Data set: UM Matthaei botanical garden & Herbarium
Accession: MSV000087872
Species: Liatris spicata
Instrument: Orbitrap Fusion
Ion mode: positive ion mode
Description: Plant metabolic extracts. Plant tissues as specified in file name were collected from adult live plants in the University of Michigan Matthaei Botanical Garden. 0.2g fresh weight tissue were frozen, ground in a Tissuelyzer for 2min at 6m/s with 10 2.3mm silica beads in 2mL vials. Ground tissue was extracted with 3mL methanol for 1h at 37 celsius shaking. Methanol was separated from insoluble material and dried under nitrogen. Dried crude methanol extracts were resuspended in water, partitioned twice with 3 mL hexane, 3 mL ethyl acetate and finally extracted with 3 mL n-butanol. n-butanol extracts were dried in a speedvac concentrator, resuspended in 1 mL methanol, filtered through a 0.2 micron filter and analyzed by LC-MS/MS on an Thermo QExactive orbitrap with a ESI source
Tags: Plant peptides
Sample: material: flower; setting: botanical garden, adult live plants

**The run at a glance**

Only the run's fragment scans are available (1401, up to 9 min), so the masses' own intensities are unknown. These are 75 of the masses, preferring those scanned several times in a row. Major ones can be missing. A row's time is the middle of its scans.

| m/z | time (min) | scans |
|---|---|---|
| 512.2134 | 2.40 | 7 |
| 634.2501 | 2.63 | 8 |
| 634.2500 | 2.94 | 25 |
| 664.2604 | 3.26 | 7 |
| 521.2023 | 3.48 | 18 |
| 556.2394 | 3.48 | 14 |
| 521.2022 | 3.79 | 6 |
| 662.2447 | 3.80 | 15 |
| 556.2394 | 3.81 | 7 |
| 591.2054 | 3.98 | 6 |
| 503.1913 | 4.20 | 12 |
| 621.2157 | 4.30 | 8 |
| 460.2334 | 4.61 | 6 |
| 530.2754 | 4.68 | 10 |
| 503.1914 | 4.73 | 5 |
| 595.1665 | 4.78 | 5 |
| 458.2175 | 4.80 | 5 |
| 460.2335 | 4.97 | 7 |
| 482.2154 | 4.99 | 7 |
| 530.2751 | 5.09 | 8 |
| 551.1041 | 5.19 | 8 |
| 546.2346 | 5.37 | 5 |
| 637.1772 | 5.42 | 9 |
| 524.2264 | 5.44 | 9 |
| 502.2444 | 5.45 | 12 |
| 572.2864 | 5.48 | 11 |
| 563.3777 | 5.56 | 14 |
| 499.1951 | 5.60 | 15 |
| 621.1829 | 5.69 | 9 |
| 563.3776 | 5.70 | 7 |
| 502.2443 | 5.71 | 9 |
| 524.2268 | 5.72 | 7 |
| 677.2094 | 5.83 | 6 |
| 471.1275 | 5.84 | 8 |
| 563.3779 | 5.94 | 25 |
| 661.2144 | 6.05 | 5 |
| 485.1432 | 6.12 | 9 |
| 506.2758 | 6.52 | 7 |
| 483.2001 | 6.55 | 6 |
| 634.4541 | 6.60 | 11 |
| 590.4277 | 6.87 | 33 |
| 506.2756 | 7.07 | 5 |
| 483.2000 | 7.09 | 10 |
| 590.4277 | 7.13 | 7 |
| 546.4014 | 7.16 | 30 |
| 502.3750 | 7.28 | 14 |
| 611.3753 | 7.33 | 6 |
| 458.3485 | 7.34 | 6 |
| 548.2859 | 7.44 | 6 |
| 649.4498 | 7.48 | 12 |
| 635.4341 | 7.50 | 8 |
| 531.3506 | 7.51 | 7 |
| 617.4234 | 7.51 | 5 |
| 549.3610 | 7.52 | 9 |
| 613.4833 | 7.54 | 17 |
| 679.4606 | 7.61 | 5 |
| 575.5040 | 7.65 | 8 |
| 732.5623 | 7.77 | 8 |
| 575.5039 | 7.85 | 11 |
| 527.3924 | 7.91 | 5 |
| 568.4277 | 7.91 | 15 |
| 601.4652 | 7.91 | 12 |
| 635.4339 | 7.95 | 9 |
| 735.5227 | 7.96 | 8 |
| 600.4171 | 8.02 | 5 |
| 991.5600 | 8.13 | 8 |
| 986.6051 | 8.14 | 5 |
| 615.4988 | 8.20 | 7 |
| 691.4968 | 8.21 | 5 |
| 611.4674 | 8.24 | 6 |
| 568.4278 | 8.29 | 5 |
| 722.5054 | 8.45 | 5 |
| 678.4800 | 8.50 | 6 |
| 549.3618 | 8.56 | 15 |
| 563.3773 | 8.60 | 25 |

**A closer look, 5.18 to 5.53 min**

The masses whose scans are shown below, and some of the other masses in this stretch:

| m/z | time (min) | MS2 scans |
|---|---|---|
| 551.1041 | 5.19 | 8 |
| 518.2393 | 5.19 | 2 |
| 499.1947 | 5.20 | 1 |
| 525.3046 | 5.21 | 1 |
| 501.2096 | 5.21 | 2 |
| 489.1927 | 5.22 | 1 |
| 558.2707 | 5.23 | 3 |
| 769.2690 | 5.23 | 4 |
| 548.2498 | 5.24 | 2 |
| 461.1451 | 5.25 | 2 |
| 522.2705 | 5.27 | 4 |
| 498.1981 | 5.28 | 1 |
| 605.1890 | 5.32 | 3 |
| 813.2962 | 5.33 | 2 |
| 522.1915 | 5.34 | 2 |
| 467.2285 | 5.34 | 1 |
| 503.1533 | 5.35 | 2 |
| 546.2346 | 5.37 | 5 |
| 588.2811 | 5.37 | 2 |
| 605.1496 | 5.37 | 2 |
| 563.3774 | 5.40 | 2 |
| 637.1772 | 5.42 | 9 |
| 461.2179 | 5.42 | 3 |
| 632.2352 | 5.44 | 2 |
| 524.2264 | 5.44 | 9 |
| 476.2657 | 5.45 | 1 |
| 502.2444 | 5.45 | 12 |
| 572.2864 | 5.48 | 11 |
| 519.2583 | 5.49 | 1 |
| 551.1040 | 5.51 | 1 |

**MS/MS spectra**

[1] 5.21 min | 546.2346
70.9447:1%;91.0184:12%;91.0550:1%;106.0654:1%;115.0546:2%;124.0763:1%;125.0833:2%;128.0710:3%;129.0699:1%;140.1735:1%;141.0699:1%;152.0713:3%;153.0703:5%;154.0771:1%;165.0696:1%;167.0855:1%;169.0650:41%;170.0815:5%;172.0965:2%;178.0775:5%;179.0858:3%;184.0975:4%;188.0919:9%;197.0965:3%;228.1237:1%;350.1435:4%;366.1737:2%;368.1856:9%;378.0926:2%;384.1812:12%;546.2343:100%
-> Candidate ion formulas, none certain: C28H36NO10+, score 0.57. Under C28H36NO10+: fragment formulas: 384.1812 C22H26NO5+, 368.1856 C22H26NO4+, 350.1435 C14H24NO9+, 197.0965 C14H13O+, 188.0919 C8H14NO4+, 184.0975 C9H14NO3+, 179.0858 C14H11+, 172.0965 C8H14NO3+, 170.0815 C8H12NO3+, 169.0650 C12H9O+, 153.0703 C12H9+, 152.0713 C8H10NO2+, 115.0546 C9H7+. Precursor loses C6H10O5 to 384.1812.

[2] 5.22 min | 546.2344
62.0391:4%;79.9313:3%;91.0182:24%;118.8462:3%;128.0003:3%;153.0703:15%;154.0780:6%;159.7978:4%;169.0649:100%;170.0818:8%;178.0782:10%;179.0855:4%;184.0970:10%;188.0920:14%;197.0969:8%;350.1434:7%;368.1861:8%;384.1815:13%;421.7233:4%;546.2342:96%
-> Candidate ion formulas, none certain: C28H36NO10+, score 0.57. Under C28H36NO10+: fragment formulas: 384.1815 C22H26NO5+, 368.1861 C22H26NO4+, 350.1434 C14H24NO9+, 197.0969 C14H13O+, 188.0920 C8H14NO4+, 184.0970 C9H14NO3+, 179.0855 C14H11+, 170.0818 C8H12NO3+, 169.0649 C12H9O+, 153.0703 C12H9+. Precursor loses C6H10O5 to 384.1815.

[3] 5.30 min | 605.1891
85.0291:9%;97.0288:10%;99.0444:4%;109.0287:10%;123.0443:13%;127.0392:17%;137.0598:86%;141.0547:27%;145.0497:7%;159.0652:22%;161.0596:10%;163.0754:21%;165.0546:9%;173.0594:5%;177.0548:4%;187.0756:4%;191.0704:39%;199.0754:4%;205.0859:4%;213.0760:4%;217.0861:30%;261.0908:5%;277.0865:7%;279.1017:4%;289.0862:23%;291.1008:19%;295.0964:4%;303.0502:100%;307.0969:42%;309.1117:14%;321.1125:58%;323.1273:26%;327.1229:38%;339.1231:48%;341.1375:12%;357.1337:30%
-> Likely formula C29H32O14 ([M+H]+, ion C29H33O14+).
Peak formulas, by exact mass: m/z 357.1337 C20H21O6+; m/z 341.1375 C20H21O5+; m/z 339.1231 C20H19O5+; m/z 327.1229 C19H19O5+; m/z 323.1273 C20H19O4+; m/z 321.1125 C20H17O4+; m/z 309.1117 C19H17O4+; m/z 307.0969 C19H15O4+; m/z 303.0502 C15H11O7+; m/z 291.1008 C19H15O3+; m/z 289.0862 C19H13O3+; m/z 279.1017 C18H15O3+; m/z 277.0865 C18H13O3+; m/z 261.0908 C18H13O2+; m/z 217.0861 C13H13O3+; m/z 213.0760 C10H13O5+; m/z 199.0754 C13H11O2+; m/z 191.0704 C11H11O3+; m/z 177.0548 C10H9O3+; m/z 173.0594 C11H9O2+; m/z 165.0546 C9H9O3+; m/z 163.0754 C10H11O2+; m/z 161.0596 C10H9O2+; m/z 159.0652 C7H11O4+; m/z 145.0497 C6H9O4+; m/z 141.0547 C7H9O3+; m/z 137.0598 C8H9O2+; m/z 127.0392 C6H7O3+; m/z 123.0443 C7H7O2+; m/z 109.0287 C6H5O2+; m/z 97.0288 C5H5O2+; m/z 85.0291 C4H5O2+

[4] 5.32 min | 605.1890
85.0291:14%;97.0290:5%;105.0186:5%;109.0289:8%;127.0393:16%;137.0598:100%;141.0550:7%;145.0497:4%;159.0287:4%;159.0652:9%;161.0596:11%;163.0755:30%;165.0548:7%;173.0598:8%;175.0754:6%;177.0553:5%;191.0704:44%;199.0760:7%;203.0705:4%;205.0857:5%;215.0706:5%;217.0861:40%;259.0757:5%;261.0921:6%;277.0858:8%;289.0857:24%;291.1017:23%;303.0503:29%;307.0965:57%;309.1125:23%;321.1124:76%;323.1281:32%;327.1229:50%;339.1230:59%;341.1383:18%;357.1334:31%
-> Likely formula C29H32O14 ([M+H]+, ion C29H33O14+).
Peak formulas, by exact mass: m/z 357.1334 C20H21O6+; m/z 341.1383 C20H21O5+; m/z 339.1230 C20H19O5+; m/z 327.1229 C19H19O5+; m/z 323.1281 C20H19O4+; m/z 321.1124 C20H17O4+; m/z 309.1125 C19H17O4+; m/z 307.0965 C19H15O4+; m/z 303.0503 C15H11O7+; m/z 291.1017 C19H15O3+; m/z 289.0857 C19H13O3+; m/z 277.0858 C18H13O3+; m/z 261.0921 C18H13O2+; m/z 259.0757 C18H11O2+; m/z 217.0861 C13H13O3+; m/z 215.0706 C13H11O3+; m/z 205.0857 C12H13O3+; m/z 203.0705 C12H11O3+; m/z 199.0760 C13H11O2+; m/z 191.0704 C11H11O3+; m/z 177.0553 C10H9O3+; m/z 175.0754 C11H11O2+; m/z 173.0598 C11H9O2+; m/z 165.0548 C9H9O3+; m/z 163.0755 C10H11O2+; m/z 161.0596 C10H9O2+; m/z 159.0652 C7H11O4+; m/z 159.0287 C6H7O5+; m/z 145.0497 C6H9O4+; m/z 141.0550 C7H9O3+; m/z 137.0598 C8H9O2+; m/z 127.0393 C6H7O3+; m/z 109.0289 C6H5O2+; m/z 105.0186 C3H5O4+; m/z 97.0290 C5H5O2+; m/z 85.0291 C4H5O2+

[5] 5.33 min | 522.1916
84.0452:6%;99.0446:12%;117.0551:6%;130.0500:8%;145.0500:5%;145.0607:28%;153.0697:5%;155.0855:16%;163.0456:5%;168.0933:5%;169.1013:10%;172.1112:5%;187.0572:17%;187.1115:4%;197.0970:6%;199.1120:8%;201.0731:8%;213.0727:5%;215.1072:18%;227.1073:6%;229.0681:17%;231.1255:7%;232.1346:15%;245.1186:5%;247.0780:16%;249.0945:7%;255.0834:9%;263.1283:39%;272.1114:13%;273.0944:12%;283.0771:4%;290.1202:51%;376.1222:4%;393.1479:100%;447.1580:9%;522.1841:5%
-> Ion formula probably C24H32N3O8S+. Likely class: Carboxylic acids and derivatives.
Peak formulas, by exact mass: m/z 447.1580 C22H27N2O6S+; m/z 393.1479 C19H25N2O5S+; m/z 376.1222 C19H22NO5S+; m/z 290.1202 C16H20NO2S+; m/z 273.0944 C16H17O2S+; m/z 272.1114 C16H18NOS+; m/z 263.1283 C15H19O4+; m/z 249.0945 C14H17O2S+; m/z 247.0780 C14H15O2S+; m/z 245.1186 C15H17O3+; m/z 232.1346 C14H18NO2+; m/z 215.1072 C14H15O2+; m/z 201.0731 C13H13S+; m/z 199.1120 C14H15O+; m/z 197.0970 C14H13O+; m/z 187.1115 C13H15O+; m/z 169.1013 C13H13+; m/z 155.0855 C12H11+; m/z 145.0607 C5H9N2O3+; m/z 145.0500 C6H9O4+; m/z 130.0500 C5H8NO3+; m/z 117.0551 C5H9O3+; m/z 99.0446 C5H7O2+; m/z 84.0452 C4H6NO+

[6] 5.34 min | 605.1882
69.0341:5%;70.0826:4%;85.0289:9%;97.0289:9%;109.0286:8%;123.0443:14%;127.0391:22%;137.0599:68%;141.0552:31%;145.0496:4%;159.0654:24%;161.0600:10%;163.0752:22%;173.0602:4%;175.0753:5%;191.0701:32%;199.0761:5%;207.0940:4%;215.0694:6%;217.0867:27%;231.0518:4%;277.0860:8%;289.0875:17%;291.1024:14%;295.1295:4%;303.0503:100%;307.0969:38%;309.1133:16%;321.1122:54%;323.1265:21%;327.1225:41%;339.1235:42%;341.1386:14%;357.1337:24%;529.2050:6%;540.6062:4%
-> Likely formula C29H32O14 ([M+H]+, ion C29H33O14+).
Peak formulas, by exact mass: m/z 357.1337 C20H21O6+; m/z 341.1386 C20H21O5+; m/z 339.1235 C20H19O5+; m/z 327.1225 C19H19O5+; m/z 323.1265 C20H19O4+; m/z 321.1122 C20H17O4+; m/z 309.1133 C19H17O4+; m/z 307.0969 C19H15O4+; m/z 303.0503 C15H11O7+; m/z 291.1024 C19H15O3+; m/z 289.0875 C19H13O3+; m/z 277.0860 C18H13O3+; m/z 217.0867 C13H13O3+; m/z 215.0694 C13H11O3+; m/z 199.0761 C13H11O2+; m/z 191.0701 C11H11O3+; m/z 175.0753 C11H11O2+; m/z 173.0602 C11H9O2+; m/z 163.0752 C10H11O2+; m/z 161.0600 C10H9O2+; m/z 159.0654 C7H11O4+; m/z 145.0496 C6H9O4+; m/z 141.0552 C7H9O3+; m/z 137.0599 C8H9O2+; m/z 127.0391 C6H7O3+; m/z 123.0443 C7H7O2+; m/z 109.0286 C6H5O2+; m/z 97.0289 C5H5O2+; m/z 85.0289 C4H5O2+; m/z 69.0341 C4H5O+

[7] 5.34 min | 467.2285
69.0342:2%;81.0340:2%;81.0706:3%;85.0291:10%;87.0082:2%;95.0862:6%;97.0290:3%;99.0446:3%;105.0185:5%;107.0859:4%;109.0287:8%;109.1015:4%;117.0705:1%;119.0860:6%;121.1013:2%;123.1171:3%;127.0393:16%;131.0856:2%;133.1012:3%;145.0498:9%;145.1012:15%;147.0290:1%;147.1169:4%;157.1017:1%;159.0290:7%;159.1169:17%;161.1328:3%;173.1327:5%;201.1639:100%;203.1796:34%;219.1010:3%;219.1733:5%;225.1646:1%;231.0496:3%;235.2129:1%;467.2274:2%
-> Ion formula probably C24H35O9+. A better scan would help confirm this.
Peak formulas, by exact mass: m/z 467.2274 C24H35O9+ (precursor); m/z 203.1796 C15H23+; m/z 201.1639 C15H21+; m/z 173.1327 C13H17+; m/z 159.1169 C12H15+; m/z 159.0290 C6H7O5+; m/z 147.1169 C11H15+; m/z 145.1012 C11H13+; m/z 145.0498 C6H9O4+; m/z 127.0393 C6H7O3+; m/z 119.0860 C9H11+; m/z 109.0287 C6H5O2+; m/z 107.0859 C8H11+; m/z 105.0185 C3H5O4+; m/z 95.0862 C7H11+; m/z 85.0291 C4H5O2+

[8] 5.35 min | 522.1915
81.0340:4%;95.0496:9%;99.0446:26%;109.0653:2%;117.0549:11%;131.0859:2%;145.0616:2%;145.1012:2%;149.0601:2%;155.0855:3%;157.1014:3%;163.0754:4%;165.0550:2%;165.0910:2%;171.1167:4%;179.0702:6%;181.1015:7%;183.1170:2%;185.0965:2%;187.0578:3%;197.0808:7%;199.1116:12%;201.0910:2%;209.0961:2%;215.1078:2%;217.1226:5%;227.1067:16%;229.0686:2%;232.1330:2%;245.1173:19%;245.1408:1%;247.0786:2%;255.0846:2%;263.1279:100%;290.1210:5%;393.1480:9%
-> Candidate ion formulas, none certain: C32H28NO6+, score 0.61. Under C32H28NO6+: fragments: 393.1480 C27H21O3+, 263.1279 C15H19O4+, 245.1173 C15H17O3+, 227.1067 C15H15O2+, 217.1226 C14H17O2+, 199.1116 C14H15O+, 197.0808 C10H13O4+, 181.1015 C14H13+, 179.0702 C10H11O3+, 117.0549 C5H9O3+, 99.0446 C5H7O2+, 95.0496 C6H7O+.

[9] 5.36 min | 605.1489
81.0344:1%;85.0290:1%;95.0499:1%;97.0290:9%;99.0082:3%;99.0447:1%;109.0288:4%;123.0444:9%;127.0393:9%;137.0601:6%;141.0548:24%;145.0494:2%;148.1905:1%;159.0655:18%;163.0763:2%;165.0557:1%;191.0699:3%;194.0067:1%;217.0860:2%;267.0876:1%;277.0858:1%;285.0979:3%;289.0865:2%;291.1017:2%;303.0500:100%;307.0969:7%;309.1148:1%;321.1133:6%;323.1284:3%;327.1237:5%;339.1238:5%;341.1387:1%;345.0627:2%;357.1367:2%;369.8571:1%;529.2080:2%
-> Likely formula C28H28O15 ([M+H]+, ion C28H29O15+).
Peak formulas, by exact mass: m/z 339.1238 C20H19O5+; m/z 327.1237 C19H19O5+; m/z 321.1133 C20H17O4+; m/z 307.0969 C19H15O4+; m/z 303.0500 C15H11O7+; m/z 159.0655 C7H11O4+; m/z 141.0548 C7H9O3+; m/z 137.0601 C8H9O2+; m/z 127.0393 C6H7O3+; m/z 123.0444 C7H7O2+; m/z 109.0288 C6H5O2+; m/z 97.0290 C5H5O2+

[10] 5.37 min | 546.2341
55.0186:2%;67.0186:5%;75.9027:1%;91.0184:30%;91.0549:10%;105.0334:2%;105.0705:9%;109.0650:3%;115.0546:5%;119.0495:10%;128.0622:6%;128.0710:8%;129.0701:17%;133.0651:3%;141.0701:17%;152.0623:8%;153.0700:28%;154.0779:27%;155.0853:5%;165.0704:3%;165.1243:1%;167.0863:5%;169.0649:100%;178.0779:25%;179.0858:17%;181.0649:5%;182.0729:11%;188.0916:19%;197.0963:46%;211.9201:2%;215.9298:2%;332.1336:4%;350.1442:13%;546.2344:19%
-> Candidate ion formulas, none certain: C28H36NO10+, score 0.68. Under C28H36NO10+: assigned ions: 350.1442 C14H24NO9+, 197.0963 C14H13O+, 188.0916 C8H14NO4+, 181.0649 C13H9O+, 179.0858 C14H11+, 169.0649 C12H9O+, 167.0863 C13H11+, 155.0853 C12H11+, 153.0700 C12H9+, 141.0701 C11H9+, 129.0701 C10H9+, 119.0495 C8H7O+, 115.0546 C9H7+, 105.0705 C8H9+, 91.0549 C7H7+, 67.0186 C4H3O+.

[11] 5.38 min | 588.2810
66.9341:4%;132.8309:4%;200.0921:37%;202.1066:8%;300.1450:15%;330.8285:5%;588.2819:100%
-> Candidate ion formulas, none certain: C31H42NO10+, score 0.34.

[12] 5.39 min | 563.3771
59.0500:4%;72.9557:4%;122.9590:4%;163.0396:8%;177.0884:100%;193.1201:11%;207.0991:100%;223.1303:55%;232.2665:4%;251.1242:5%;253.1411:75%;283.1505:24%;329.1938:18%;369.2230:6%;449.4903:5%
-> Candidate ion formulas, none certain: C27H56NaO10+, score 0.54. If right, neutral C27H56O10, [M+Na]+. Under C27H56NaO10+: fragments: 329.1938 C15H30NaO6+, 163.0396 C9H7O3+, 59.0500 C3H7O+.

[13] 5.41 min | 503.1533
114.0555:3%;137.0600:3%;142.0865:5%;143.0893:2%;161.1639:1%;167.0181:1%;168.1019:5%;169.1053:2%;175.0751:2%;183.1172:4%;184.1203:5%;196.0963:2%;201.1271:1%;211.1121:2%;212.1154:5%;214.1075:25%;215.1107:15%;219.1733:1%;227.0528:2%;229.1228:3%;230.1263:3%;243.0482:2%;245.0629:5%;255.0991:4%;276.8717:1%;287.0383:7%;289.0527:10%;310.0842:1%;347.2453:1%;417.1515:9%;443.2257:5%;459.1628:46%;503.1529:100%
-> Likely formula C23H28O11 ([M+Na]+, ion C23H28NaO11+). A better scan would help confirm this.
Peak formulas, by exact mass: m/z 503.1529 C23H28NaO11+ (precursor); m/z 459.1628 C22H28NaO9+; m/z 417.1515 C20H26NaO8+; m/z 289.0527 C9H14NaO9+; m/z 287.0383 C9H12NaO9+; m/z 255.0991 C14H16NaO3+; m/z 245.0629 C8H14NaO7+; m/z 243.0482 C8H12NaO7+; m/z 229.1228 C15H17O2+; m/z 227.0528 C8H12NaO6+; m/z 211.1121 C15H15O+; m/z 183.1172 C14H15+; m/z 137.0600 C8H9O2+

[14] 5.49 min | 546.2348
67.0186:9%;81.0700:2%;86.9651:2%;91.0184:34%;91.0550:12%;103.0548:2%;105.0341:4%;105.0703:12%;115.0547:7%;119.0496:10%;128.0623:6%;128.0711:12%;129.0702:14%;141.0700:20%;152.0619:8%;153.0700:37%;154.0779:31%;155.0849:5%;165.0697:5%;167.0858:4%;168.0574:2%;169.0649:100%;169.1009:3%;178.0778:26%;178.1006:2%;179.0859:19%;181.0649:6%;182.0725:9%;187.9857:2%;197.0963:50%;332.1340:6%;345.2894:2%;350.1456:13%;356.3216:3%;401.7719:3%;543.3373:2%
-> Candidate ion formulas, none certain: C28H36NO10+, score 0.36. By mass alone: 141.0700 C11H9+, 129.0702 C10H9+, 128.0711 C6H10NO2+, 115.0547 C9H7+, 105.0703 C8H9+, 91.0550 C7H7+, 67.0186 C4H3O+.

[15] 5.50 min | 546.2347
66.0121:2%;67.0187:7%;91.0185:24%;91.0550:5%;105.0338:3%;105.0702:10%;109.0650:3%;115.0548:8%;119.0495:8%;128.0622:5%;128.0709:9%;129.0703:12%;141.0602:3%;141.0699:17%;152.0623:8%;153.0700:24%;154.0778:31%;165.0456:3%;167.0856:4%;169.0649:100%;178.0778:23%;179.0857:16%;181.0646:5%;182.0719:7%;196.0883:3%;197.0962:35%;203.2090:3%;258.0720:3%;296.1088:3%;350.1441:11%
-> Candidate ion formulas, none certain: C28H36NO10+, score 0.40. By mass alone: 141.0699 C11H9+, 129.0703 C10H9+, 128.0709 C6H10NO2+, 115.0548 C9H7+, 105.0702 C8H9+, 67.0187 C4H3O+.

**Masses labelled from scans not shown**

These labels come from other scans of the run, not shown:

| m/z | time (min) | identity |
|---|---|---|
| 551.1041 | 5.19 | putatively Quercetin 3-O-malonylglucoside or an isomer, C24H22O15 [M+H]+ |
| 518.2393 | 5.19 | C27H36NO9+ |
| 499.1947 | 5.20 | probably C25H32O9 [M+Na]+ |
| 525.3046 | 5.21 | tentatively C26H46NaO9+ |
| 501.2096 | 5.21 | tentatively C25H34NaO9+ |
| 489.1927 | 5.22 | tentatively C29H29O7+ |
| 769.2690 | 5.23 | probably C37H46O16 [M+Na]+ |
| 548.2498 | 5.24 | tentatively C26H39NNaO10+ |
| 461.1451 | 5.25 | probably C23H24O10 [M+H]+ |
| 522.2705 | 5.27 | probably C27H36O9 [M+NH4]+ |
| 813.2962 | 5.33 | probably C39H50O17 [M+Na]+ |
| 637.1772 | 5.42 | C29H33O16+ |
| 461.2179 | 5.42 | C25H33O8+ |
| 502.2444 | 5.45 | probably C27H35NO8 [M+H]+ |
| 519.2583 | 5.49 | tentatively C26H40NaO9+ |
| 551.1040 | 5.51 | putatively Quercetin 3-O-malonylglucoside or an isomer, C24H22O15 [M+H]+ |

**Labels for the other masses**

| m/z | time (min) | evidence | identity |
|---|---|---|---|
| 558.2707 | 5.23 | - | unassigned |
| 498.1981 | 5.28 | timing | probably [M+NH4]+ of the molecule that gives 503.1533 (C23H28O11) |
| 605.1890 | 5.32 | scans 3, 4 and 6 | probably C29H32O14 [M+H]+ |
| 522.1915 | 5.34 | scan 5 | tentatively C24H32N3O8S+ |
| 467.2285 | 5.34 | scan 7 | tentatively C24H35O9+ |
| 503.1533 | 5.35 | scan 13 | probably C23H28O11 [M+Na]+ |
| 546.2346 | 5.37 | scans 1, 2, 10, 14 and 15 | unassigned |
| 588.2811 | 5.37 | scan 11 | unassigned |
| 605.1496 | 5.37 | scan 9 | probably C28H28O15 [M+H]+ |
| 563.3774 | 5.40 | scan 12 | unassigned |
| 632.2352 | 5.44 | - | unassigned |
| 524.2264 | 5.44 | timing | probably [M+Na]+ of the molecule that gives 502.2444 (C27H35NO8) |
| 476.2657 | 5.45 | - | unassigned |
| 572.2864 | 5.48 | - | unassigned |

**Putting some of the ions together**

- At 5.35 min, 2 masses probably come from one molecule, C23H28O11: 503.1533 [M+Na]+ and 498.1981 [M+NH4]+.
- At 5.45 min, 2 masses probably come from one molecule, C27H35NO8: 502.2444 [M+H]+ and 524.2264 [M+Na]+.